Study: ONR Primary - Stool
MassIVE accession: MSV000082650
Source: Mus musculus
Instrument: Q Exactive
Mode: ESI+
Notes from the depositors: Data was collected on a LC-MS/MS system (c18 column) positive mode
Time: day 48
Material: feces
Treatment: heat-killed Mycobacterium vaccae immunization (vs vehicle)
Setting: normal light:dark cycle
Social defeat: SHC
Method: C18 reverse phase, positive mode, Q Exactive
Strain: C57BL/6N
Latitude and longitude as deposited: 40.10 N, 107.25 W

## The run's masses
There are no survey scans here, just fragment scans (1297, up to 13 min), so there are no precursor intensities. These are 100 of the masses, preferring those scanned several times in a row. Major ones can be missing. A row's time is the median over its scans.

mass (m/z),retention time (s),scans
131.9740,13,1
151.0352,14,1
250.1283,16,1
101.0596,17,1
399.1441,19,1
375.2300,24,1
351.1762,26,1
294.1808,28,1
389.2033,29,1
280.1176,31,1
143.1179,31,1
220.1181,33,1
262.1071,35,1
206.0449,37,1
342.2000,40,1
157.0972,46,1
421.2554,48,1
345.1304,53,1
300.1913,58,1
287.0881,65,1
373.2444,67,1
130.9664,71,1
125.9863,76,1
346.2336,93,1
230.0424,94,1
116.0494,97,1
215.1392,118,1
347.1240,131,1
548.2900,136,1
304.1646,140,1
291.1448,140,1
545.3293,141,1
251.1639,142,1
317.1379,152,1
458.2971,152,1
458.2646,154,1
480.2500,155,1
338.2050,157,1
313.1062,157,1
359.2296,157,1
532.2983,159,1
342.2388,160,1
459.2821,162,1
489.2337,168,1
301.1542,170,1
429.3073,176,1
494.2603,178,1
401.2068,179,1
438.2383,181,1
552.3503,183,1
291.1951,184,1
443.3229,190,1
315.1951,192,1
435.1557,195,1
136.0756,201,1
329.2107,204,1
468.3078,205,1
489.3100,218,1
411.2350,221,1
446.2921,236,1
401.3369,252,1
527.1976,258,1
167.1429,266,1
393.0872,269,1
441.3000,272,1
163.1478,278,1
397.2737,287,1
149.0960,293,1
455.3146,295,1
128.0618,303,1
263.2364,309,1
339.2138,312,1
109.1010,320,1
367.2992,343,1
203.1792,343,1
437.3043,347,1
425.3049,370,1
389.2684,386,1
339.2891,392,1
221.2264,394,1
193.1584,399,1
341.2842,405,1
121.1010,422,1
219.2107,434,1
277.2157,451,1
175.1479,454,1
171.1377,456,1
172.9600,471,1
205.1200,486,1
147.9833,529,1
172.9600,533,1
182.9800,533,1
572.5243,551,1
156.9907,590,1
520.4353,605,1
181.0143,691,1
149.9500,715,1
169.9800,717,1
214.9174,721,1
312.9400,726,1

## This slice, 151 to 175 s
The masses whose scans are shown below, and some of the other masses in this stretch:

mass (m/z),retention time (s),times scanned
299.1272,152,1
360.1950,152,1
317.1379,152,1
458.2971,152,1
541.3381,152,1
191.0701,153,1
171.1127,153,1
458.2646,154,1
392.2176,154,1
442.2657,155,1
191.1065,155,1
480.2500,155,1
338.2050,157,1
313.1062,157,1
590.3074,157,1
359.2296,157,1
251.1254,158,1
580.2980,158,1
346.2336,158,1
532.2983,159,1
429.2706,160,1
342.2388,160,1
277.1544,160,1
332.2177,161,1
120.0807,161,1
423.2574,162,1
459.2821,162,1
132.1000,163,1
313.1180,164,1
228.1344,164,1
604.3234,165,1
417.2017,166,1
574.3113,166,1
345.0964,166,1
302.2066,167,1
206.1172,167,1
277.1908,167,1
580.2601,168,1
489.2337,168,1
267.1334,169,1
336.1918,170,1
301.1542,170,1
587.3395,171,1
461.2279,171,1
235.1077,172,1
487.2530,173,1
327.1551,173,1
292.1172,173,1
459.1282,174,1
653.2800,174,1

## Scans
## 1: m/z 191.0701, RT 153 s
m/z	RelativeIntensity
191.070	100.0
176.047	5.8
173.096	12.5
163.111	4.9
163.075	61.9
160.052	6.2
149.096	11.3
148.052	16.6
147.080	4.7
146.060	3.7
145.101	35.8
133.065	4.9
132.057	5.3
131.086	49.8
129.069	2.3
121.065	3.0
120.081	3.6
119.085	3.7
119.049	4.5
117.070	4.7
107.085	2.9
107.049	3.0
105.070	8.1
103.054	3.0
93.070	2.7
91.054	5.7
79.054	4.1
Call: [M+H-H2O]+ of C11H12O4; a weak lead is 3,4-Dimethoxycinnamic acid, COc1ccc(C=CC(=O)O)cc1OC or something close to it.
Ranked candidates for C11H12O4 [M+H-H2O]+:
3,4-Dimethoxycinnamic acid, COc1ccc(C=CC(=O)O)cc1OC (44%)
3,5-Dimethoxycinnamic acid, COc1cc(C=CC(=O)O)cc(OC)c1 (3%)
something else (53%)
Peak formulas, by exact mass:
79.054 = C6H7+
91.054 = C7H7+
93.070 = C7H9+
103.054 = C8H7+
105.070 = C8H9+
107.049 = C7H7O+
107.085 = C8H11+
117.070 = C9H9+
119.049 = C8H7O+
119.085 = C9H11+
121.065 = C8H9O+
133.065 = C9H9O+
147.080 = C10H11O+
148.052 = C9H8O2+•
163.075 = C10H11O2+
191.070 = C11H11O3+ (precursor)

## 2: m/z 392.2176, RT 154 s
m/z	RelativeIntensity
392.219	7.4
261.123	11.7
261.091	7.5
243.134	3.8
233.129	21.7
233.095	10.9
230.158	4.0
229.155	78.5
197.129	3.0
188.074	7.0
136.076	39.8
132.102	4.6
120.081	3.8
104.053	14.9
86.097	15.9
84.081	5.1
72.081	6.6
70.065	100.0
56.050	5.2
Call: [M+H]+ of C20H29N3O5; a weak lead is Tyr-Pro-Ile, CCC(C)C(NC(=O)C1CCCN1C(=O)C(N)Cc1ccc(O)cc1)C(=O)O or something close to it.
Ranked candidates for C20H29N3O5 [M+H]+:
Tyr-Pro-Ile, CCC(C)C(NC(=O)C1CCCN1C(=O)C(N)Cc1ccc(O)cc1)C(=O)O (18%)
Tyr-Pro-Leu, CC(C)CC(NC(=O)C1CCCN1C(=O)C(N)Cc1ccc(O)cc1)C(=O)O (18%)
something else (64%)
Peak formulas, by exact mass:
56.050 = C3H6N+
70.065 = C4H8N+
72.081 = C4H10N+
84.081 = C5H10N+
86.097 = C5H12N+
132.102 = C6H14NO2+
136.076 = C8H10NO+
229.155 = C11H21N2O3+
233.095 = C17H13O+
233.129 = C13H17N2O2+
261.123 = C14H17N2O3+
392.219 = C20H30N3O5+ (precursor)

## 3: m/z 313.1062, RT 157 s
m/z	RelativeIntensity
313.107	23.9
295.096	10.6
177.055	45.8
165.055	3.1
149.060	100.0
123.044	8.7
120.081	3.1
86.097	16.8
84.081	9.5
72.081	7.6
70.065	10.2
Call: Formula candidates: C13H18ClN4O3+ 0.14. Neutral losses: H2O to 295.096. Fragments with one fitting formula: 123.044 C7H7O2+, 86.097 C5H12N+, 84.081 C5H10N+, 72.081 C4H10N+, 70.065 C4H8N+. Possible markers: 86.097 (leucine or isoleucine immonium).

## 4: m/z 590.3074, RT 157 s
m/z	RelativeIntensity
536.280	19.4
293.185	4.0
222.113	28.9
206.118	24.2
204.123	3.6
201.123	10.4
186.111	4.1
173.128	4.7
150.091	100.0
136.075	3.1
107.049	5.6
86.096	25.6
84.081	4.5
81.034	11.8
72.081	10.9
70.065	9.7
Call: Formula candidates: C30H44N3O9+ 0.19. Fragments with one fitting formula: 150.091 C9H12NO+, 107.049 C7H7O+, 86.096 C5H12N+, 81.034 C5H5O+, 72.081 C4H10N+, 70.065 C4H8N+. Possible markers: 86.096 (leucine or isoleucine immonium).

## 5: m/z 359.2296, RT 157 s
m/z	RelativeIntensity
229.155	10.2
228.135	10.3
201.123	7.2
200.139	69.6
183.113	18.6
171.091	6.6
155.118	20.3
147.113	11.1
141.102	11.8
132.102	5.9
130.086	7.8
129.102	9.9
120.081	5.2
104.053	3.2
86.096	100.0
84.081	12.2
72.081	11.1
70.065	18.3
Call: [M+H]+ of C16H30N4O5; a weak lead is Asn-Leu-Ile, CCC(C)C(NC(=O)C(CC(C)C)NC(=O)C(N)CC(N)=O)C(=O)O or something close to it.
Peak formulas, by exact mass:
70.065 = C4H8N+
72.081 = C4H10N+
84.081 = C5H10N+
86.096 = C5H12N+
120.081 = C8H10N+
129.102 = C6H13N2O+
130.086 = C6H12NO2+
132.102 = C6H14NO2+
141.102 = C7H13N2O+
147.113 = C6H15N2O2+
155.118 = C8H15N2O+
171.091 = C11H11N2+
183.113 = C9H15N2O2+
200.139 = C9H18N3O2+
201.123 = C9H17N2O3+
228.135 = C10H18N3O3+
229.155 = C11H21N2O3+

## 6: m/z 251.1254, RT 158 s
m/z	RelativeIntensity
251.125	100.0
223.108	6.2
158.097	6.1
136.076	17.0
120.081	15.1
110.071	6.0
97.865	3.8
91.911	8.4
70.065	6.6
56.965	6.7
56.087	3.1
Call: Fragments with one fitting formula: 158.097 C11H12N+, 120.081 C8H10N+, 110.071 C5H8N3+, 70.065 C4H8N+. Possible markers: 120.081 (phenylalanine immonium), 110.071 (histidine immonium), 70.065 (proline immonium).

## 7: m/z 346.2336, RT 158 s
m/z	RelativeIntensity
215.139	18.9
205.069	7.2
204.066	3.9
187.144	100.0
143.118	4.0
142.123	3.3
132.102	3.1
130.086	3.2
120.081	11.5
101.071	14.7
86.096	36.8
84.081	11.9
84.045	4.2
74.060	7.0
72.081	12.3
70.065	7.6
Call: Ion C16H32N3O5+, likely [M+H]+ of C16H31N3O5; structure open. Class: Polypeptides.
Ranked candidates for C16H31N3O5 [M+H]+:
Thr-Ile-Ile, CCC(C)C(NC(=O)C(NC(=O)C(N)C(C)O)C(C)CC)C(=O)O (18%)
Thr-Leu-Ile, CCC(C)C(NC(=O)C(CC(C)C)NC(=O)C(N)C(C)O)C(=O)O (5%)
Thr-Ile-Leu, CCC(C)C(NC(=O)C(N)C(C)O)C(=O)NC(CC(C)C)C(=O)O (4%)
something else (73%)
Peak formulas, by exact mass:
70.065 = C4H8N+
72.081 = C4H10N+
74.060 = C3H8NO+
84.045 = C4H6NO+
84.081 = C5H10N+
86.096 = C5H12N+
101.071 = C4H9N2O+
120.081 = C8H10N+
143.118 = C7H15N2O+
187.144 = C9H19N2O2+
215.139 = C10H19N2O3+

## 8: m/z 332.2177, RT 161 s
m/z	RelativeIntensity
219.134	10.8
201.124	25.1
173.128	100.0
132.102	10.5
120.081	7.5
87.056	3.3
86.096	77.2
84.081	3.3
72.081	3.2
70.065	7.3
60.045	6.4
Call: Ion C15H30N3O5+, likely [M+H]+ of C15H29N3O5; structure open.
Ranked candidates for C15H29N3O5 [M+H]+:
Ile-Ser-Ile, CCC(C)C(N)C(=O)NC(CO)C(=O)NC(C(=O)O)C(C)CC (11%)
Leu-Ser-Leu, CC(C)CC(N)C(=O)NC(CO)C(=O)NC(CC(C)C)C(=O)O (6%)
Ile-Ser-Leu, CCC(C)C(N)C(=O)NC(CO)C(=O)NC(CC(C)C)C(=O)O (4%)
Leu-Ser-Ile, CCC(C)C(NC(=O)C(CO)NC(=O)C(N)CC(C)C)C(=O)O (4%)
something else (75%)
Peak formulas, by exact mass:
60.045 = C2H6NO+
70.065 = C4H8N+
86.096 = C5H12N+
120.081 = C8H10N+
132.102 = C6H14NO2+
173.128 = C8H17N2O2+
201.124 = C9H17N2O3+
219.134 = C9H19N2O4+

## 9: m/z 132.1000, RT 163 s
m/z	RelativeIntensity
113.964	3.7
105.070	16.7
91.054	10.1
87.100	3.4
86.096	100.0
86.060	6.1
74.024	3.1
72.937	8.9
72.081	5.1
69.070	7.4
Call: Ion C6H14NO2+, likely [M+H]+ of C6H13NO2; structure open.
Ranked candidates for C6H13NO2 [M+H]+:
Leucine, CC(C)CC(N)C(=O)O (16%)
Isoleucine, CCC(C)C(N)C(=O)O (6%)
something else (78%)
Peak formulas, by exact mass:
69.070 = C5H9+
72.081 = C4H10N+
86.060 = C4H8NO+
86.096 = C5H12N+

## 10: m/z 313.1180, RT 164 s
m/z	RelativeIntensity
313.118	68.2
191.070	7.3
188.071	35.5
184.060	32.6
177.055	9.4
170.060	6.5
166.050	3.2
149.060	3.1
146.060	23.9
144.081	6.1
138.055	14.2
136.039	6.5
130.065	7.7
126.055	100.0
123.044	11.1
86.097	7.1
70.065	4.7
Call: [M+H]+ of C17H16N2O4; best candidate, uncertain: Calipyridone C, Cc1cc(O)cc(=O)n1C(Cc1c[nH]c2ccccc12)C(=O)O.
Ranked candidates for C17H16N2O4 [M+H]+:
Calipyridone C, Cc1cc(O)cc(=O)n1C(Cc1c[nH]c2ccccc12)C(=O)O (50%)
2-(2,6-dihydroxyanilino)-3-(1H-indol-3-yl)propanoic acid, O=C(O)C(Cc1c[nH]c2ccccc12)Nc1c(O)cccc1O (3%)
something else (47%)
Peak formulas, by exact mass:
70.065 = C4H8N+
123.044 = C7H7O2+
126.055 = C6H8NO2+
130.065 = C9H8N+
136.039 = C7H6NO2+
138.055 = C7H8NO2+
144.081 = C10H10N+
146.060 = C9H8NO+
170.060 = C11H8NO+
177.055 = C10H9O3+
184.060 = C8H10NO4+
188.071 = C11H10NO2+
191.070 = C11H11O3+
313.118 = C17H17N2O4+ (precursor)

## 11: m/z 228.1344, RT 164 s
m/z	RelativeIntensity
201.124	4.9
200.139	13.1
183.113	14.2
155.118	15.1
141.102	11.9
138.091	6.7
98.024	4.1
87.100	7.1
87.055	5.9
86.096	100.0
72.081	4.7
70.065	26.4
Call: Tentative composition C10H18N3O3+. This spectrum alone may not be enough to confirm it.
Peak formulas, by exact mass:
70.065 = C4H8N+
72.081 = C4H10N+
86.096 = C5H12N+
87.055 = C3H7N2O+
98.024 = C4H4NO2+
138.091 = C8H12NO+
141.102 = C7H13N2O+
155.118 = C8H15N2O+
183.113 = C9H15N2O2+
200.139 = C9H18N3O2+
201.124 = C9H17N2O3+

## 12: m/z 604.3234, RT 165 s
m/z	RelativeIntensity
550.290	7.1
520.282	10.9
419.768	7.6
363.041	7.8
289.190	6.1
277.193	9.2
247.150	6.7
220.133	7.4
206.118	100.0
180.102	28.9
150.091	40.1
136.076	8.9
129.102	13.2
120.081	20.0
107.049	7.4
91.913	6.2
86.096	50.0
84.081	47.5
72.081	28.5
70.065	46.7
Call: Fragments with one fitting formula: 150.091 C9H12NO+, 136.076 C8H10NO+, 129.102 C6H13N2O+, 120.081 C8H10N+, 107.049 C7H7O+, 86.096 C5H12N+, 84.081 C5H10N+, 72.081 C4H10N+, 70.065 C4H8N+. Possible markers: 120.081 (phenylalanine immonium), 86.096 (leucine or isoleucine immonium), 84.081 (lysine or pipecolate immonium).

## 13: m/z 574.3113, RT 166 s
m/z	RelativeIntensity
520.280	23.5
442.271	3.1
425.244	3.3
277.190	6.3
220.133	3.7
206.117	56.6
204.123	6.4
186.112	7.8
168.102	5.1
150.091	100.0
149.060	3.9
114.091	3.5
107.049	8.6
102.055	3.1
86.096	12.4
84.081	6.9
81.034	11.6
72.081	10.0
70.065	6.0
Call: Formula candidates: C30H44N3O8+ 0.41. Neutral losses: 3 H2O to 520.280. Fragments with one fitting formula: 150.091 C9H12NO+, 107.049 C7H7O+, 86.096 C5H12N+, 84.081 C5H10N+, 81.034 C5H5O+, 72.081 C4H10N+, 70.065 C4H8N+.

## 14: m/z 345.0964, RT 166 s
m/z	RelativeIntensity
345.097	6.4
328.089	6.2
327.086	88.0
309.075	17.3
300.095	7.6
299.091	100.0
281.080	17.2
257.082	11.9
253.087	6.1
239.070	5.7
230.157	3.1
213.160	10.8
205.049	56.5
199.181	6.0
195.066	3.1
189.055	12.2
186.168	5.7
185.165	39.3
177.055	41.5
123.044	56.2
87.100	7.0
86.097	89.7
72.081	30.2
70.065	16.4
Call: Neutral losses: H2O to 327.086, 2 H2O to 309.075, CH2O2 to 299.091, CH2O2 + H2O to 281.080. Fragments with one fitting formula: 123.044 C7H7O2+, 86.097 C5H12N+, 72.081 C4H10N+, 70.065 C4H8N+. Possible markers: 86.097 (leucine or isoleucine immonium), 70.065 (proline immonium).

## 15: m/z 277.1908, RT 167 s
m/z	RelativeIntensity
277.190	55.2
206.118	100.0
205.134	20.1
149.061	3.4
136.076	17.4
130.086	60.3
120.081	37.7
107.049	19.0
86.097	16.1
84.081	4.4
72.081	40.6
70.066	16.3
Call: Tentative composition C16H25N2O2+.
Peak formulas, by exact mass:
70.066 = C4H8N+
72.081 = C4H10N+
84.081 = C5H10N+
86.097 = C5H12N+
107.049 = C7H7O+
120.081 = C8H10N+
130.086 = C6H12NO2+
136.076 = C8H10NO+
205.134 = C12H17N2O+
206.118 = C12H16NO2+
277.190 = C16H25N2O2+ (precursor)

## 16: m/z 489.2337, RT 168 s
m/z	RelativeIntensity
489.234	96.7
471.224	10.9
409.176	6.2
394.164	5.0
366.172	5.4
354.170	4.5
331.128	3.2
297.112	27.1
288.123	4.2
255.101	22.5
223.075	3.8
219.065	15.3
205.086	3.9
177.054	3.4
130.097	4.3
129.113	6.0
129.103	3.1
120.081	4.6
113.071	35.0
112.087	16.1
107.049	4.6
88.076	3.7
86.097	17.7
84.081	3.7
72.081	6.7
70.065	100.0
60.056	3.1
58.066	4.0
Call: Tentative composition C24H33N4O7+. This scan alone may not settle the call.
Peak formulas, by exact mass:
58.066 = C3H8N+
70.065 = C4H8N+
72.081 = C4H10N+
86.097 = C5H12N+
107.049 = C7H7O+
112.087 = C5H10N3+
113.071 = C5H9N2O+
120.081 = C8H10N+
129.113 = C5H13N4+
130.097 = C5H12N3O+
219.065 = C12H11O4+
255.101 = C16H15O3+
288.123 = C16H18NO4+
297.112 = C18H17O4+
354.170 = C21H24NO4+
366.172 = C22H24NO4+
409.176 = C23H25N2O5+
471.224 = C24H31N4O6+
489.234 = C24H33N4O7+ (precursor)

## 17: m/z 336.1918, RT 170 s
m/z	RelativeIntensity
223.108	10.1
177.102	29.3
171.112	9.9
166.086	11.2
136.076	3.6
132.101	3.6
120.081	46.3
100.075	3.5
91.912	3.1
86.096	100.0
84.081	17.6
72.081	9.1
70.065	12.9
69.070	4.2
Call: [M+H]+ of C17H25N3O4; a weak lead is Ile-Gly-Phe, CCC(C)C(N)C(=O)NCC(=O)NC(Cc1ccccc1)C(=O)O or something close to it. Class: Polypeptides.
Peak formulas, by exact mass:
69.070 = C5H9+
70.065 = C4H8N+
72.081 = C4H10N+
84.081 = C5H10N+
86.096 = C5H12N+
120.081 = C8H10N+
166.086 = C9H12NO2+
171.112 = C8H15N2O2+
177.102 = C10H13N2O+
223.108 = C11H15N2O3+

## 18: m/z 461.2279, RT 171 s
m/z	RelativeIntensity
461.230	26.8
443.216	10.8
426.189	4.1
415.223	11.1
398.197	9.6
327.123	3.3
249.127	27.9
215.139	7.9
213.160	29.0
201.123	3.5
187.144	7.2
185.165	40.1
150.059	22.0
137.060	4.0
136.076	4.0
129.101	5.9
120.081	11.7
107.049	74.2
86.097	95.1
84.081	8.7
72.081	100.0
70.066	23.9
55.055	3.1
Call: Ion C24H33N2O7+, likely [M+H]+ of C24H32N2O7; structure open. This scan alone may not settle the call.
Peak formulas, by exact mass:
70.066 = C4H8N+
72.081 = C4H10N+
84.081 = C5H10N+
86.097 = C5H12N+
107.049 = C7H7O+
120.081 = C8H10N+
129.101 = C6H13N2O+
136.076 = C8H10NO+
185.165 = C10H21N2O+
187.144 = C9H19N2O2+
213.160 = C11H21N2O2+
215.139 = C10H19N2O3+
249.127 = C18H17O+
398.197 = C23H28NO5+
415.223 = C23H31N2O5+
443.216 = C24H31N2O6+
461.230 = C24H33N2O7+ (precursor)

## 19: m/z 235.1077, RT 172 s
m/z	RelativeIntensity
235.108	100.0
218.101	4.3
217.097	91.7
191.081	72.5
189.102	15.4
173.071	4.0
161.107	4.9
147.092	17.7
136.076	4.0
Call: [M+H]+ of C12H14N2O3; best candidate, uncertain: 4-(2-hydroxyethyl)-6,7-dimethyl-1H-quinoxaline-2,3-dione, Cc1cc2[nH]c(=O)c(=O)n(CCO)c2cc1C.
Ranked candidates for C12H14N2O3 [M+H]+:
4-(2-hydroxyethyl)-6,7-dimethyl-1H-quinoxaline-2,3-dione, Cc1cc2[nH]c(=O)c(=O)n(CCO)c2cc1C (56%)
something else (44%)
Peak formulas, by exact mass:
136.076 = C8H10NO+
147.092 = C9H11N2+
161.107 = C10H13N2+
173.071 = C10H9N2O+
189.102 = C11H13N2O+
191.081 = C10H11N2O2+
217.097 = C12H13N2O2+
235.108 = C12H15N2O3+ (precursor)

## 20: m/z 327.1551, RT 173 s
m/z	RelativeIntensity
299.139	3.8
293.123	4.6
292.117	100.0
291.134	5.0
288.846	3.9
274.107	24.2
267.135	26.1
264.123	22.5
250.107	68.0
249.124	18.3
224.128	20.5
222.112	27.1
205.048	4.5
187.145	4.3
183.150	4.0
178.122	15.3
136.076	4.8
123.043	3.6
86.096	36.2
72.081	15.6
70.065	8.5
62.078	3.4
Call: Tentative composition C15H23N2O6+.
Peak formulas, by exact mass:
70.065 = C4H8N+
72.081 = C4H10N+
86.096 = C5H12N+
136.076 = C8H10NO+
178.122 = C11H16NO+
187.145 = C9H19N2O2+
222.112 = C12H16NO3+
224.128 = C12H18NO3+
249.124 = C13H17N2O3+
250.107 = C13H16NO4+
264.123 = C14H18NO4+
267.135 = C13H19N2O4+
274.107 = C15H16NO4+
291.134 = C15H19N2O4+
292.117 = C15H18NO5+

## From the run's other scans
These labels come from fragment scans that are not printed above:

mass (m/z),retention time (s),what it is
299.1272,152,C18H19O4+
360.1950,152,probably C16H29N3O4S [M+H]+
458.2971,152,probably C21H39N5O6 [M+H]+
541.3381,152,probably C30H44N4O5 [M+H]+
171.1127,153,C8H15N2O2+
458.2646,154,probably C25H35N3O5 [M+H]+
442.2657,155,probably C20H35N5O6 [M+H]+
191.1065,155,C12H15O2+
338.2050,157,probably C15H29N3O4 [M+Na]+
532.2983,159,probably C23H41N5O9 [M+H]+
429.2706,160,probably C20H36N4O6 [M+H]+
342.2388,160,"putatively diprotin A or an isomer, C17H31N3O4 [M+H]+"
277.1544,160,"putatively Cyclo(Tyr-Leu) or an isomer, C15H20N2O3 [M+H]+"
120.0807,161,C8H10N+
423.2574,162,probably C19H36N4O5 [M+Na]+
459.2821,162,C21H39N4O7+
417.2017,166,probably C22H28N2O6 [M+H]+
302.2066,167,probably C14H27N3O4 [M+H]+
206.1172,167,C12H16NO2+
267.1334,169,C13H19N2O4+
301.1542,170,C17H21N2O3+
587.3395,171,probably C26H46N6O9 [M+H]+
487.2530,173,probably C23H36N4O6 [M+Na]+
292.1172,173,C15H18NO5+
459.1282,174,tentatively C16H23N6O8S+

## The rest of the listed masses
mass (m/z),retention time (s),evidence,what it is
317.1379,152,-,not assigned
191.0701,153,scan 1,"tentatively 3,4-Dimethoxycinnamic acid or an isomer, C11H12O4 [M+H-H2O]+"
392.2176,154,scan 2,"tentatively Tyr-Pro-Ile or an isomer, C20H29N3O5 [M+H]+"
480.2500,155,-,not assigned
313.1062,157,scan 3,not assigned
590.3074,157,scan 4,not assigned
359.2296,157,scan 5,"tentatively Asn-Leu-Ile or an isomer, C16H30N4O5 [M+H]+"
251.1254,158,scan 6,not assigned
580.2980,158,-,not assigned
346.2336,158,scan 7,probably C16H31N3O5 [M+H]+
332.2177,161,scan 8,probably C15H29N3O5 [M+H]+
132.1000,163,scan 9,probably C6H13NO2 [M+H]+
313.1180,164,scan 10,"tentatively Calipyridone C, C17H16N2O4 [M+H]+"
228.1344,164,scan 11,tentatively C10H18N3O3+
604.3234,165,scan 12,not assigned
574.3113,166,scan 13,not assigned
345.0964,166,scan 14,not assigned
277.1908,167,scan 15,tentatively C16H25N2O2+
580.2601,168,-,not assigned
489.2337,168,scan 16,tentatively C24H33N4O7+
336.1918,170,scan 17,"tentatively Ile-Gly-Phe or an isomer, C17H25N3O4 [M+H]+"
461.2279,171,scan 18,probably C24H32N2O7 [M+H]+
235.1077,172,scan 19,"tentatively 4-(2-hydroxyethyl)-6,7-dimethyl-1H-quinoxaline-2,3-dione, C12H14N2O3 [M+H]+"
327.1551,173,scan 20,tentatively C15H23N2O6+
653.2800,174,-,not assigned